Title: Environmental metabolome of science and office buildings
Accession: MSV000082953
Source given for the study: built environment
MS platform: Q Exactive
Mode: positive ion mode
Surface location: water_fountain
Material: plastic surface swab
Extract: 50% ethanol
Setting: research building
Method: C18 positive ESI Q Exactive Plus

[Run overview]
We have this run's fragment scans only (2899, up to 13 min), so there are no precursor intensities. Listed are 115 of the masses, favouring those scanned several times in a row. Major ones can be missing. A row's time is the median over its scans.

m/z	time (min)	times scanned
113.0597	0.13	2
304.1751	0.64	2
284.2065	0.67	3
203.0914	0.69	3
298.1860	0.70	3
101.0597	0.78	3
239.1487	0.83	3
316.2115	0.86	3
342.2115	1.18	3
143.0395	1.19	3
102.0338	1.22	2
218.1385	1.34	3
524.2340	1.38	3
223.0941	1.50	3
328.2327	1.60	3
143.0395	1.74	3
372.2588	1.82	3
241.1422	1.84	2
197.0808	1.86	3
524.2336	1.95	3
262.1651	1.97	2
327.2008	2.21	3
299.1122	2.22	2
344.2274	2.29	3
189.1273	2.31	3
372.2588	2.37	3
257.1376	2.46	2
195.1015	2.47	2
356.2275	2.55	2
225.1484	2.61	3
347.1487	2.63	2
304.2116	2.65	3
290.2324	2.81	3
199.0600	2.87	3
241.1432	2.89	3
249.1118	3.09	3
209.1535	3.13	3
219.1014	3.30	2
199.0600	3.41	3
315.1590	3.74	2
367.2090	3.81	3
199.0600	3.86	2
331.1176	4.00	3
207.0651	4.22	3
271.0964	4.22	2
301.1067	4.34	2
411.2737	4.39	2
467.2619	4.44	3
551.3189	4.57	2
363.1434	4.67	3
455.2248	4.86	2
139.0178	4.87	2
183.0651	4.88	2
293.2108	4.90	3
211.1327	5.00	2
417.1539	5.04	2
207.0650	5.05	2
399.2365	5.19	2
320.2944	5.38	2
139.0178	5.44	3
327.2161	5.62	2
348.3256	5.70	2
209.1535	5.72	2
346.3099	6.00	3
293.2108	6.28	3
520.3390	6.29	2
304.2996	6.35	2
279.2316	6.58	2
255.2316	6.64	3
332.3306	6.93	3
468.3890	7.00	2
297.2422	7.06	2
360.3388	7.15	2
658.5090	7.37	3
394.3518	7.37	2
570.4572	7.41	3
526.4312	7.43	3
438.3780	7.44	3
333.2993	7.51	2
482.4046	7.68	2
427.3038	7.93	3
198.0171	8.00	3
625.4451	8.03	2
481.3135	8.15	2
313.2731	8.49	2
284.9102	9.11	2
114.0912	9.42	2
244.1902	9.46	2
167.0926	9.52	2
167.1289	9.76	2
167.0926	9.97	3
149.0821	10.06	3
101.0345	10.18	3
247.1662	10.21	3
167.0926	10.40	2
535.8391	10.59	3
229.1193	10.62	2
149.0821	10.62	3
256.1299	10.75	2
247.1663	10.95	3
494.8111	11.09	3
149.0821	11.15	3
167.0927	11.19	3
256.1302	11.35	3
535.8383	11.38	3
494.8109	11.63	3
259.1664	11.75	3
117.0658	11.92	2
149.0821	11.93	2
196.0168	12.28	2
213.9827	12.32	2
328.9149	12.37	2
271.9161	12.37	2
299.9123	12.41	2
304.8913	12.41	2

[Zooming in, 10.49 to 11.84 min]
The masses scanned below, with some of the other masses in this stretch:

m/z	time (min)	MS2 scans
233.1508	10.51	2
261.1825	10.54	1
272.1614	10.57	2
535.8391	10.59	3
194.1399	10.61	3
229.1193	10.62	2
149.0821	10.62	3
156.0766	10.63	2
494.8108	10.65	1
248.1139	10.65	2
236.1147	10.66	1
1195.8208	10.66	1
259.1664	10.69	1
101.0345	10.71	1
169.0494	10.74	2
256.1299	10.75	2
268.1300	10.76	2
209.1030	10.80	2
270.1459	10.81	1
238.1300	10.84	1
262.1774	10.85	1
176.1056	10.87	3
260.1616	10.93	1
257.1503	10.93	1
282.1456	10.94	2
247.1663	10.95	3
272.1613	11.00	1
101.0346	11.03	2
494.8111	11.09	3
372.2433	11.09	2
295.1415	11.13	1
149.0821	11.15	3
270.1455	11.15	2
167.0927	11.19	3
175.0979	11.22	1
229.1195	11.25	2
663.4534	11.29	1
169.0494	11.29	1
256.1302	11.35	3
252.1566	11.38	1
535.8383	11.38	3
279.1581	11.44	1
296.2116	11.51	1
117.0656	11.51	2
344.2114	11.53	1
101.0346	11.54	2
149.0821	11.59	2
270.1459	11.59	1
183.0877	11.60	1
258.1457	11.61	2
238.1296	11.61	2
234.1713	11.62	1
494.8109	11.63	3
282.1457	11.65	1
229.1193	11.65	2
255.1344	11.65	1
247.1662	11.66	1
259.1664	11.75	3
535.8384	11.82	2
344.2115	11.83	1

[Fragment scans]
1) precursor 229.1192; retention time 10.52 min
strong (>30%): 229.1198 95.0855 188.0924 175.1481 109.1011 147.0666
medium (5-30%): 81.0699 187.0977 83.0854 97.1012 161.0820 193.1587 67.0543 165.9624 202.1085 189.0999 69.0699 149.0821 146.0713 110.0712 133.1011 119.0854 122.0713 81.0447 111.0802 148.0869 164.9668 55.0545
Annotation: Tentative composition C11H13N6+. This spectrum alone may not be enough to confirm it. Estimated probability 0.68.
Peak formulas, by exact mass: 55.0545 = C4H7+; 67.0543 = C5H7+; 69.0699 = C5H9+; 81.0447 = C4H5N2+; 81.0699 = C6H9+; 95.0855 = C7H11+; 110.0712 = C5H8N3+; 122.0713 = C6H8N3+; 146.0713 = C8H8N3+; 147.0666 = C7H7N4+; 148.0869 = C8H10N3+; 149.0821 = C7H9N4+; 161.0820 = C8H9N4+; 187.0977 = C10H11N4+; 188.0924 = C9H10N5+; 189.0999 = C9H11N5+•; 202.1085 = C10H12N5+; 229.1198 = C11H13N6+ (precursor)

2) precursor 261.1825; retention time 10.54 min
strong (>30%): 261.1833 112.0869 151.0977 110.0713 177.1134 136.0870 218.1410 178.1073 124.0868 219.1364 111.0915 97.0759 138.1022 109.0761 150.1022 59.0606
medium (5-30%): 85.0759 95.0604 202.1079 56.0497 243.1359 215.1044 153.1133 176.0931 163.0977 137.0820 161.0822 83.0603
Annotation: Precursor loses C3H6 to 219.1364, C3H9N to 202.1079. By mass alone: 163.0977 C8H11N4+, 161.0822 C8H9N4+, 153.1133 C7H13N4+, 151.0977 C7H11N4+, 150.1022 C8H12N3+, 138.1022 C7H12N3+, 137.0820 C6H9N4+, 136.0870 C7H10N3+, 124.0868 C6H10N3+, 112.0869 C5H10N3+, 111.0915 C6H11N2+, 110.0713 C5H8N3+, 97.0759 C5H9N2+, 85.0759 C4H9N2+, 83.0603 C4H7N2+, 59.0606 C2H7N2+, 56.0497 C3H6N+. Commonly read as 110.0713 (histidine immonium), though other structures fit. Candidate ion formulas, none certain: C13H21N6+ 0.46.

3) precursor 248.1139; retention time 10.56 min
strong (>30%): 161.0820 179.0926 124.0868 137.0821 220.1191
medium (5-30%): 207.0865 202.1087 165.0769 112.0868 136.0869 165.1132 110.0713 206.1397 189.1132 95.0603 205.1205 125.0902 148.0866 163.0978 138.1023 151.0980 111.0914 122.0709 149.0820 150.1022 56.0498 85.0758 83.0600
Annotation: Tentative composition C11H14N5O2+. Estimated probability 0.61.
Peak formulas, by exact mass: 56.0498 = C3H6N+; 83.0600 = C4H7N2+; 85.0758 = C4H9N2+; 95.0603 = C5H7N2+; 110.0713 = C5H8N3+; 111.0914 = C6H11N2+; 112.0868 = C5H10N3+; 122.0709 = C6H8N3+; 124.0868 = C6H10N3+; 136.0869 = C7H10N3+; 137.0821 = C6H9N4+; 138.1023 = C7H12N3+; 148.0866 = C8H10N3+; 149.0820 = C7H9N4+; 150.1022 = C8H12N3+; 151.0980 = C7H11N4+; 161.0820 = C8H9N4+; 163.0978 = C8H11N4+; 165.0769 = C7H9N4O+; 165.1132 = C8H13N4+; 179.0926 = C8H11N4O+; 189.1132 = C10H13N4+; 202.1087 = C10H12N5+; 207.0865 = C9H11N4O2+; 220.1191 = C10H14N5O+

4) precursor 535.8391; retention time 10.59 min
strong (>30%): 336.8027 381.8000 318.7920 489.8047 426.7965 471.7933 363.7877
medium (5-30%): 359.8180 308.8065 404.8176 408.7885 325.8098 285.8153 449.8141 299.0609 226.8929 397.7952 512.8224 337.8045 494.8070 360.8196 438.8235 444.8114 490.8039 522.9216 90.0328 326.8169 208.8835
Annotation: Likely inorganic or metal-containing ion. Estimated probability 0.80.

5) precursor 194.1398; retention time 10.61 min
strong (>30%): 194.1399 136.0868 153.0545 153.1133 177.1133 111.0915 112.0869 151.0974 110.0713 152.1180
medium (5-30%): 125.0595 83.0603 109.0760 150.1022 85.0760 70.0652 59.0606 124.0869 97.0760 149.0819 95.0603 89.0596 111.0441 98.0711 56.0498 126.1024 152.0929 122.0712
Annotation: Tentative composition C9H16N5+. Estimated probability 0.88.
Peak formulas, by exact mass: 56.0498 = C3H6N+; 59.0606 = C2H7N2+; 70.0652 = C4H8N+; 83.0603 = C4H7N2+; 85.0760 = C4H9N2+; 95.0603 = C5H7N2+; 97.0760 = C5H9N2+; 98.0711 = C4H8N3+; 109.0760 = C6H9N2+; 110.0713 = C5H8N3+; 111.0915 = C6H11N2+; 112.0869 = C5H10N3+; 122.0712 = C6H8N3+; 124.0869 = C6H10N3+; 126.1024 = C6H12N3+; 136.0868 = C7H10N3+; 149.0819 = C7H9N4+; 150.1022 = C8H12N3+; 151.0974 = C7H11N4+; 152.0929 = C6H10N5+; 152.1180 = C8H14N3+; 153.1133 = C7H13N4+; 194.1399 = C9H16N5+ (precursor)

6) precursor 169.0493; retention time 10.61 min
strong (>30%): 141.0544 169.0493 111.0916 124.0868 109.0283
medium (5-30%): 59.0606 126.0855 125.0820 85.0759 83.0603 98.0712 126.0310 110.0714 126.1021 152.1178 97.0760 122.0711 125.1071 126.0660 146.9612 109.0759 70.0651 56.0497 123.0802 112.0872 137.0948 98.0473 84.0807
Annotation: Ion C8H9O4+, likely [M+H]+ of C8H8O4; structure open.

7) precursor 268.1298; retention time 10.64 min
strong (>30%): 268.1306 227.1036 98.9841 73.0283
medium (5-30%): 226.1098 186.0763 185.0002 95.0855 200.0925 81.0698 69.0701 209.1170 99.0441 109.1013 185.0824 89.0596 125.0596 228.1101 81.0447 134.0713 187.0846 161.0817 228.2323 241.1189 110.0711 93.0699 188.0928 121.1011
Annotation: Precursor loses HCN to 241.1189. By mass alone: 161.0817 C8H9N4+, 134.0713 C7H8N3+, 125.0596 C7H9O2+, 121.1011 C9H13+, 110.0711 C5H8N3+, 109.1013 C8H13+, 99.0441 C5H7O2+, 95.0855 C7H11+, 93.0699 C7H9+, 89.0596 C4H9O2+, 81.0698 C6H9+, 81.0447 C4H5N2+, 73.0283 C3H5O2+, 69.0701 C5H9+. Commonly read as 110.0711 (histidine immonium), 89.0596 (polyethylene glycol unit), though other structures fit.

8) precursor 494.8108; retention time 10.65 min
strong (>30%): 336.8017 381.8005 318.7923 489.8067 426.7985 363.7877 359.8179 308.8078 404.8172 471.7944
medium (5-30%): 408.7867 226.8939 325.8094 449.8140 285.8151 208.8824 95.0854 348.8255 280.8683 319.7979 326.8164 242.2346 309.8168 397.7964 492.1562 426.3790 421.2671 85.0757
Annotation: Likely inorganic or metal-containing ion. Estimated probability 0.80.

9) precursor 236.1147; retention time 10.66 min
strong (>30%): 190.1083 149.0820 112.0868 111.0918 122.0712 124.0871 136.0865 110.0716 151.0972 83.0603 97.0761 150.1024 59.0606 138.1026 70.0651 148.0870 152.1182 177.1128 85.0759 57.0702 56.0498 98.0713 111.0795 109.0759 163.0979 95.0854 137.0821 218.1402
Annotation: Precursor loses CH2O2 to 190.1083. Candidate ion formulas, none certain: C10H14N5O2+ 0.54. Assuming C10H14N5O2+: peaks explained: 190.1083 C9H12N5+, 163.0979 C8H11N4+, 152.1182 C8H14N3+, 151.0972 C7H11N4+, 150.1024 C8H12N3+, 149.0820 C7H9N4+, 148.0870 C8H10N3+, 138.1026 C7H12N3+, 137.0821 C6H9N4+, 136.0865 C7H10N3+, 124.0871 C6H10N3+, 122.0712 C6H8N3+, 112.0868 C5H10N3+, 111.0918 C6H11N2+, 111.0795 C7H11O+, 110.0716 C5H8N3+, 109.0759 C6H9N2+, 98.0713 C4H8N3+, 97.0761 C5H9N2+, 95.0854 C7H11+, 85.0759 C4H9N2+, 83.0603 C4H7N2+, 70.0651 C4H8N+, 59.0606 C2H7N2+, 57.0702 C4H9+, 56.0498 C3H6N+.

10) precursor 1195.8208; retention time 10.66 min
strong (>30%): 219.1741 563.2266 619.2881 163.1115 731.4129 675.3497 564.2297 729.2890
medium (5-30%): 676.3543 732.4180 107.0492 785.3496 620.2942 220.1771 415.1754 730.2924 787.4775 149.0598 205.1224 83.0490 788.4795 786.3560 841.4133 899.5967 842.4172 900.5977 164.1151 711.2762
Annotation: By mass alone: 163.1115 C11H15O+, 107.0492 C7H7O+, 83.0490 C5H7O+.

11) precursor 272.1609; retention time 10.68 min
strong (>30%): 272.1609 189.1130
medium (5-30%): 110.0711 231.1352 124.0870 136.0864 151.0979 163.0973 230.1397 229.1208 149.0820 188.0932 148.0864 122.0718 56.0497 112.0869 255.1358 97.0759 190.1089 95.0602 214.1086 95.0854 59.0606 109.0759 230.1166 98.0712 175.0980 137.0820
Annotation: By mass alone: 163.0973 C8H11N4+, 151.0979 C7H11N4+, 149.0820 C7H9N4+, 137.0820 C6H9N4+, 136.0864 C7H10N3+, 124.0870 C6H10N3+, 112.0869 C5H10N3+, 110.0711 C5H8N3+, 109.0759 C6H9N2+, 98.0712 C4H8N3+, 97.0759 C5H9N2+, 95.0854 C7H11+, 95.0602 C5H7N2+, 59.0606 C2H7N2+, 56.0497 C3H6N+. Commonly read as 110.0711 (histidine immonium), though other structures fit.

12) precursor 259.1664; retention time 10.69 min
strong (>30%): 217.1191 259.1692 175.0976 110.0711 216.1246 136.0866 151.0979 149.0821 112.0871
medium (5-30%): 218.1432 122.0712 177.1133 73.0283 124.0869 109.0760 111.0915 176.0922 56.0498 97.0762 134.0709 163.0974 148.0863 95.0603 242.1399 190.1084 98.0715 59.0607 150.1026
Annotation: Precursor loses NH3 to 242.1399, C3H6 to 217.1191. By mass alone: 163.0974 C8H11N4+, 151.0979 C7H11N4+, 150.1026 C8H12N3+, 149.0821 C7H9N4+, 148.0863 C8H10N3+, 136.0866 C7H10N3+, 134.0709 C7H8N3+, 124.0869 C6H10N3+, 122.0712 C6H8N3+, 112.0871 C5H10N3+, 111.0915 C6H11N2+, 110.0711 C5H8N3+, 109.0760 C6H9N2+, 98.0715 C4H8N3+, 97.0762 C5H9N2+, 95.0603 C5H7N2+, 73.0283 C3H5O2+, 59.0607 C2H7N2+, 56.0498 C3H6N+. Commonly read as 110.0711 (histidine immonium), though other structures fit. Candidate ion formulas, none certain: C13H19N6+ 0.25.

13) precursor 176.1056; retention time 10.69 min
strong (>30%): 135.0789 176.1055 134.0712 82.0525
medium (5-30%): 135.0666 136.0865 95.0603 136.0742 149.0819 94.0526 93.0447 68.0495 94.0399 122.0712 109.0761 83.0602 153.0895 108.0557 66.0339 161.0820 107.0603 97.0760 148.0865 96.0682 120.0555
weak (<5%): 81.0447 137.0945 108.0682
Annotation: By mass alone: 161.0820 C8H9N4+, 149.0819 C7H9N4+, 148.0865 C8H10N3+, 136.0865 C7H10N3+, 135.0666 C6H7N4+, 134.0712 C7H8N3+, 122.0712 C6H8N3+, 120.0555 C6H6N3+, 109.0761 C6H9N2+, 108.0557 C5H6N3+, 107.0603 C6H7N2+, 68.0495 C4H6N+, 66.0339 C4H4N+.

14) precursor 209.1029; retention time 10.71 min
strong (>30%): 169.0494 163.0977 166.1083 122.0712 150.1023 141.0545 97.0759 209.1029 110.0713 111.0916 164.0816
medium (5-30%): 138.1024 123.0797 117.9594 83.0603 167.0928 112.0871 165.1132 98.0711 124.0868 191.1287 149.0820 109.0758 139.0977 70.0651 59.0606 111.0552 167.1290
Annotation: Tentative composition C9H13N4O2+. A better scan would help confirm this. Estimated probability 0.76.
Peak formulas, by exact mass: 59.0606 = C2H7N2+; 70.0651 = C4H8N+; 83.0603 = C4H7N2+; 97.0759 = C5H9N2+; 98.0711 = C4H8N3+; 109.0758 = C6H9N2+; 110.0713 = C5H8N3+; 111.0552 = C5H7N2O+; 111.0916 = C6H11N2+; 112.0871 = C5H10N3+; 122.0712 = C6H8N3+; 124.0868 = C6H10N3+; 138.1024 = C7H12N3+; 139.0977 = C6H11N4+; 149.0820 = C7H9N4+; 150.1023 = C8H12N3+; 163.0977 = C8H11N4+; 164.0816 = C8H10N3O+; 165.1132 = C8H13N4+; 167.0928 = C7H11N4O+; 209.1029 = C9H13N4O2+ (precursor)

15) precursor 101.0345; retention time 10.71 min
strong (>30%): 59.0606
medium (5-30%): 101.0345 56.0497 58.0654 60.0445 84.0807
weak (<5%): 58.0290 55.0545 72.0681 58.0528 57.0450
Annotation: Ion C3H5N2O2+, likely [M+H]+ of C3H4N2O2; structure open. Much of the strong signal is not assigned to this ion.

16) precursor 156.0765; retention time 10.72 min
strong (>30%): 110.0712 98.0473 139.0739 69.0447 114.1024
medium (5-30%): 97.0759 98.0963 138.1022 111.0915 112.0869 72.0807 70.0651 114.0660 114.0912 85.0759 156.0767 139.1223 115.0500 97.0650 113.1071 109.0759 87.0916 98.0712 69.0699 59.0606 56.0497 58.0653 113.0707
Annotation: Likely histidine, NC(Cc1c[nH]cn1)C(=O)O (C6H9N3O2, [M+H]+). Estimated probability 0.76.
Peak formulas, by exact mass: 56.0497 = C3H6N+; 58.0653 = C3H8N+; 59.0606 = C2H7N2+; 69.0447 = C3H5N2+; 69.0699 = C5H9+; 70.0651 = C4H8N+; 72.0807 = C4H10N+; 85.0759 = C4H9N2+; 97.0759 = C5H9N2+; 98.0712 = C4H8N3+; 110.0712 = C5H8N3+ histidine immonium; 112.0869 = C5H10N3+; 113.0707 = C5H9N2O+; 114.0660 = C4H8N3O+; 115.0500 = C4H7N2O2+; 139.0739 = C6H9N3O+•; 156.0767 = C6H10N3O2+ (precursor)
Possible structures for C6H9N3O2 [M+H]+ (probability): histidine, NC(Cc1c[nH]cn1)C(=O)O (0.76); other (0.24)

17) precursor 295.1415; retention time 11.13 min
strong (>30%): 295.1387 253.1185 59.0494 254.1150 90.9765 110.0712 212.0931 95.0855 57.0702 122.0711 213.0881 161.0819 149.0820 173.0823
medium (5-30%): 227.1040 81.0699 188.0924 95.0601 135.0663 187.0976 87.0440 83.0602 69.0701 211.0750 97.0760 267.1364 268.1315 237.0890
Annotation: Precursor loses HCN to 268.1315. By mass alone: 173.0823 C9H9N4+, 161.0819 C8H9N4+, 149.0820 C7H9N4+, 135.0663 C6H7N4+, 122.0711 C6H8N3+, 110.0712 C5H8N3+, 97.0760 C5H9N2+, 95.0855 C7H11+, 95.0601 C5H7N2+, 87.0440 C4H7O2+, 83.0602 C4H7N2+, 81.0699 C6H9+, 69.0701 C5H9+, 59.0494 C3H7O+, 57.0702 C4H9+. Commonly read as 110.0712 (histidine immonium), though other structures fit.

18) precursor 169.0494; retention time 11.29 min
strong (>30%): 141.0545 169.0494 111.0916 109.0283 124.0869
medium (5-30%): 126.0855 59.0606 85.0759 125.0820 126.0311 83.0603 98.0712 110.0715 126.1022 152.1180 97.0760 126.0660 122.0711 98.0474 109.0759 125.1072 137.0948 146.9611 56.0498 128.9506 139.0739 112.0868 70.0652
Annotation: Ion C8H9O4+, likely [M+H]+ of C8H8O4; structure open.

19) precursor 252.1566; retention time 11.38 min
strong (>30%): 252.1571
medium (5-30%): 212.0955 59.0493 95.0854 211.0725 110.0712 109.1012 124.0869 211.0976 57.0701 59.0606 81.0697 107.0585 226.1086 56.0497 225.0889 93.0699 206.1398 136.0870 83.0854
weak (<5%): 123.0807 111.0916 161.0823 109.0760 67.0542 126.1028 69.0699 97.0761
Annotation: By mass alone: 161.0823 C8H9N4+, 109.1012 C8H13+, 95.0854 C7H11+, 83.0854 C6H11+, 81.0697 C6H9+, 69.0699 C5H9+, 67.0542 C5H7+, 59.0606 C2H7N2+, 59.0493 C3H7O+, 57.0701 C4H9+, 56.0497 C3H6N+.

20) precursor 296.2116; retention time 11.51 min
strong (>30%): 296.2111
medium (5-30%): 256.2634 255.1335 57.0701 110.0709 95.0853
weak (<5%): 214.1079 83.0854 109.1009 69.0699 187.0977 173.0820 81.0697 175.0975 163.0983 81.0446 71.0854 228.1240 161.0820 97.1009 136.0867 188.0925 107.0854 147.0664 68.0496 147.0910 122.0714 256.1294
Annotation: By mass alone: 147.0910 C9H11N2+, 136.0867 C7H10N3+, 122.0714 C6H8N3+, 110.0709 C5H8N3+, 109.1009 C8H13+, 107.0854 C8H11+, 97.1009 C7H13+, 95.0853 C7H11+, 83.0854 C6H11+, 81.0697 C6H9+, 81.0446 C4H5N2+, 71.0854 C5H11+, 69.0699 C5H9+, 68.0496 C4H6N+, 57.0701 C4H9+. Commonly read as 110.0709 (histidine immonium), though other structures fit.

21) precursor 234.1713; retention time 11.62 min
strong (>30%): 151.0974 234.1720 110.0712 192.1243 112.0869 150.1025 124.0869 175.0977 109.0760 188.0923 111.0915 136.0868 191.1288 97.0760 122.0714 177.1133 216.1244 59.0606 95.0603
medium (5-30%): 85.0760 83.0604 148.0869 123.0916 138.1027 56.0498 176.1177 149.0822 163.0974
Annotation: Precursor loses C3H6 to 192.1243, C3H9N to 175.0977. Candidate ion formulas, none certain: C12H20N5+ 0.88. Assuming C12H20N5+: fragment formulas: 192.1243 C9H14N5+, 191.1288 C10H15N4+, 176.1177 C10H14N3+, 175.0977 C9H11N4+, 163.0974 C8H11N4+, 151.0974 C7H11N4+, 150.1025 C8H12N3+, 149.0822 C7H9N4+, 148.0869 C8H10N3+, 138.1027 C7H12N3+, 136.0868 C7H10N3+, 124.0869 C6H10N3+, 123.0916 C7H11N2+, 122.0714 C6H8N3+, 112.0869 C5H10N3+, 111.0915 C6H11N2+, 110.0712 C5H8N3+, 109.0760 C6H9N2+, 97.0760 C5H9N2+, 95.0603 C5H7N2+, 85.0760 C4H9N2+, 83.0604 C4H7N2+, 59.0606 C2H7N2+, 56.0498 C3H6N+.

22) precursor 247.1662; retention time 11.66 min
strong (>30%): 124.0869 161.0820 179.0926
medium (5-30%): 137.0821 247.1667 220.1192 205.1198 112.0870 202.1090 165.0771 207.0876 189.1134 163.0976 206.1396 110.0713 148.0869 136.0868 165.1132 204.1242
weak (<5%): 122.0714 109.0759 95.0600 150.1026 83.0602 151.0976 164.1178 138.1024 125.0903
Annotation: Tentative composition C12H19N6+. Another ion of the same compound would help confirm this. Estimated probability 0.86.
Peak formulas, by exact mass: 83.0602 = C4H7N2+; 95.0600 = C5H7N2+; 109.0759 = C6H9N2+; 110.0713 = C5H8N3+; 112.0870 = C5H10N3+; 122.0714 = C6H8N3+; 124.0869 = C6H10N3+; 136.0868 = C7H10N3+; 137.0821 = C6H9N4+; 148.0869 = C8H10N3+; 150.1026 = C8H12N3+; 161.0820 = C8H9N4+; 163.0976 = C8H11N4+; 165.1132 = C8H13N4+; 189.1134 = C10H13N4+; 202.1090 = C10H12N5+; 204.1242 = C10H14N5+; 205.1198 = C9H13N6+; 206.1396 = C10H16N5+; 247.1667 = C12H19N6+ (precursor)

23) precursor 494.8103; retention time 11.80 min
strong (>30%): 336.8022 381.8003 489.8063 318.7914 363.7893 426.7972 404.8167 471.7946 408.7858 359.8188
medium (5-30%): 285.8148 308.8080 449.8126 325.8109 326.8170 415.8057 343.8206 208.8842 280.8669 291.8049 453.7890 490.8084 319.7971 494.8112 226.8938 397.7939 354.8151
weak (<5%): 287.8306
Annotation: Likely inorganic or metal-containing ion. Estimated probability 0.80.

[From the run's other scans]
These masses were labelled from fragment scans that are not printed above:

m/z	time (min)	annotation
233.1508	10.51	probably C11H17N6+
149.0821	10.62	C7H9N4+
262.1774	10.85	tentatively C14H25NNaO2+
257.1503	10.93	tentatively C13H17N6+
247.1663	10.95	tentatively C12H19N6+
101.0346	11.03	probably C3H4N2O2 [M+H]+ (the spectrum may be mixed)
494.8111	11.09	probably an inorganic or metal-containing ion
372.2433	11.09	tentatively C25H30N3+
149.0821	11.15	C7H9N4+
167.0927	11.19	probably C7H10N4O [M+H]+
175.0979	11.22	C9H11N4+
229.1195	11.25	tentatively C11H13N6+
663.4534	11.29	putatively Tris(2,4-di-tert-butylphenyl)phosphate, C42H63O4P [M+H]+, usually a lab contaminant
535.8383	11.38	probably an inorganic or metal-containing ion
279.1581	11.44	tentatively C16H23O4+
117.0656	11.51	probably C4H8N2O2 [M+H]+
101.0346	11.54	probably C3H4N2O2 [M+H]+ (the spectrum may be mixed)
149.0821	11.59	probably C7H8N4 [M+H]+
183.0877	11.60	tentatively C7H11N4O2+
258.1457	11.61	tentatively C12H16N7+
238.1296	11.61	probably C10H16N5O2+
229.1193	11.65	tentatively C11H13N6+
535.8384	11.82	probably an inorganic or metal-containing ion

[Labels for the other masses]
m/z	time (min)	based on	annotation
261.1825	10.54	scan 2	unknown
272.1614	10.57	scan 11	unknown
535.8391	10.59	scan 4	probably an inorganic or metal-containing ion
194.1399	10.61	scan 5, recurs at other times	tentatively C9H16N5+ (perhaps background, or a peak's tail)
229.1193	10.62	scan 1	tentatively C11H13N6+
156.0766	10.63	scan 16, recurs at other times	likely histidine, C6H9N3O2 [M+H]+ (perhaps background, or a peak's tail)
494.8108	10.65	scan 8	probably an inorganic or metal-containing ion
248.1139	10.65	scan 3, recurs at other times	tentatively C11H14N5O2+ (perhaps background, or a peak's tail)
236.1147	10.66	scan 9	unknown
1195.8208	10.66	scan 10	unknown
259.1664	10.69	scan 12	unknown
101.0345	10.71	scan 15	probably C3H4N2O2 [M+H]+ (the spectrum may be mixed)
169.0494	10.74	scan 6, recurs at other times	probably C8H8O4 [M+H]+ (perhaps background, or a peak's tail)
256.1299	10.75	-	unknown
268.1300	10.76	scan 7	unknown
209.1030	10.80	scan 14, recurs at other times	tentatively C9H13N4O2+ (perhaps background, or a peak's tail)
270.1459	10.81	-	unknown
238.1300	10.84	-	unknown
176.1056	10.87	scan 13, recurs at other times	unknown (perhaps background, or a peak's tail)
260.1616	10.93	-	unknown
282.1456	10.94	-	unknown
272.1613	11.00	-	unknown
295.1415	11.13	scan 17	unknown
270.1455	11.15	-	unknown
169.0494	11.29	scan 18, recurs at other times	probably C8H8O4 [M+H]+ (perhaps background, or a peak's tail)
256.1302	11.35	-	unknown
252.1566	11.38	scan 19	unknown
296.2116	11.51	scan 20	unknown
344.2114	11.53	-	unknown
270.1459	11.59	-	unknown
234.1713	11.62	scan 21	unknown
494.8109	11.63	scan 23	probably an inorganic or metal-containing ion
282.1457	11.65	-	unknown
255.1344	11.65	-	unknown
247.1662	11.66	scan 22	tentatively C12H19N6+
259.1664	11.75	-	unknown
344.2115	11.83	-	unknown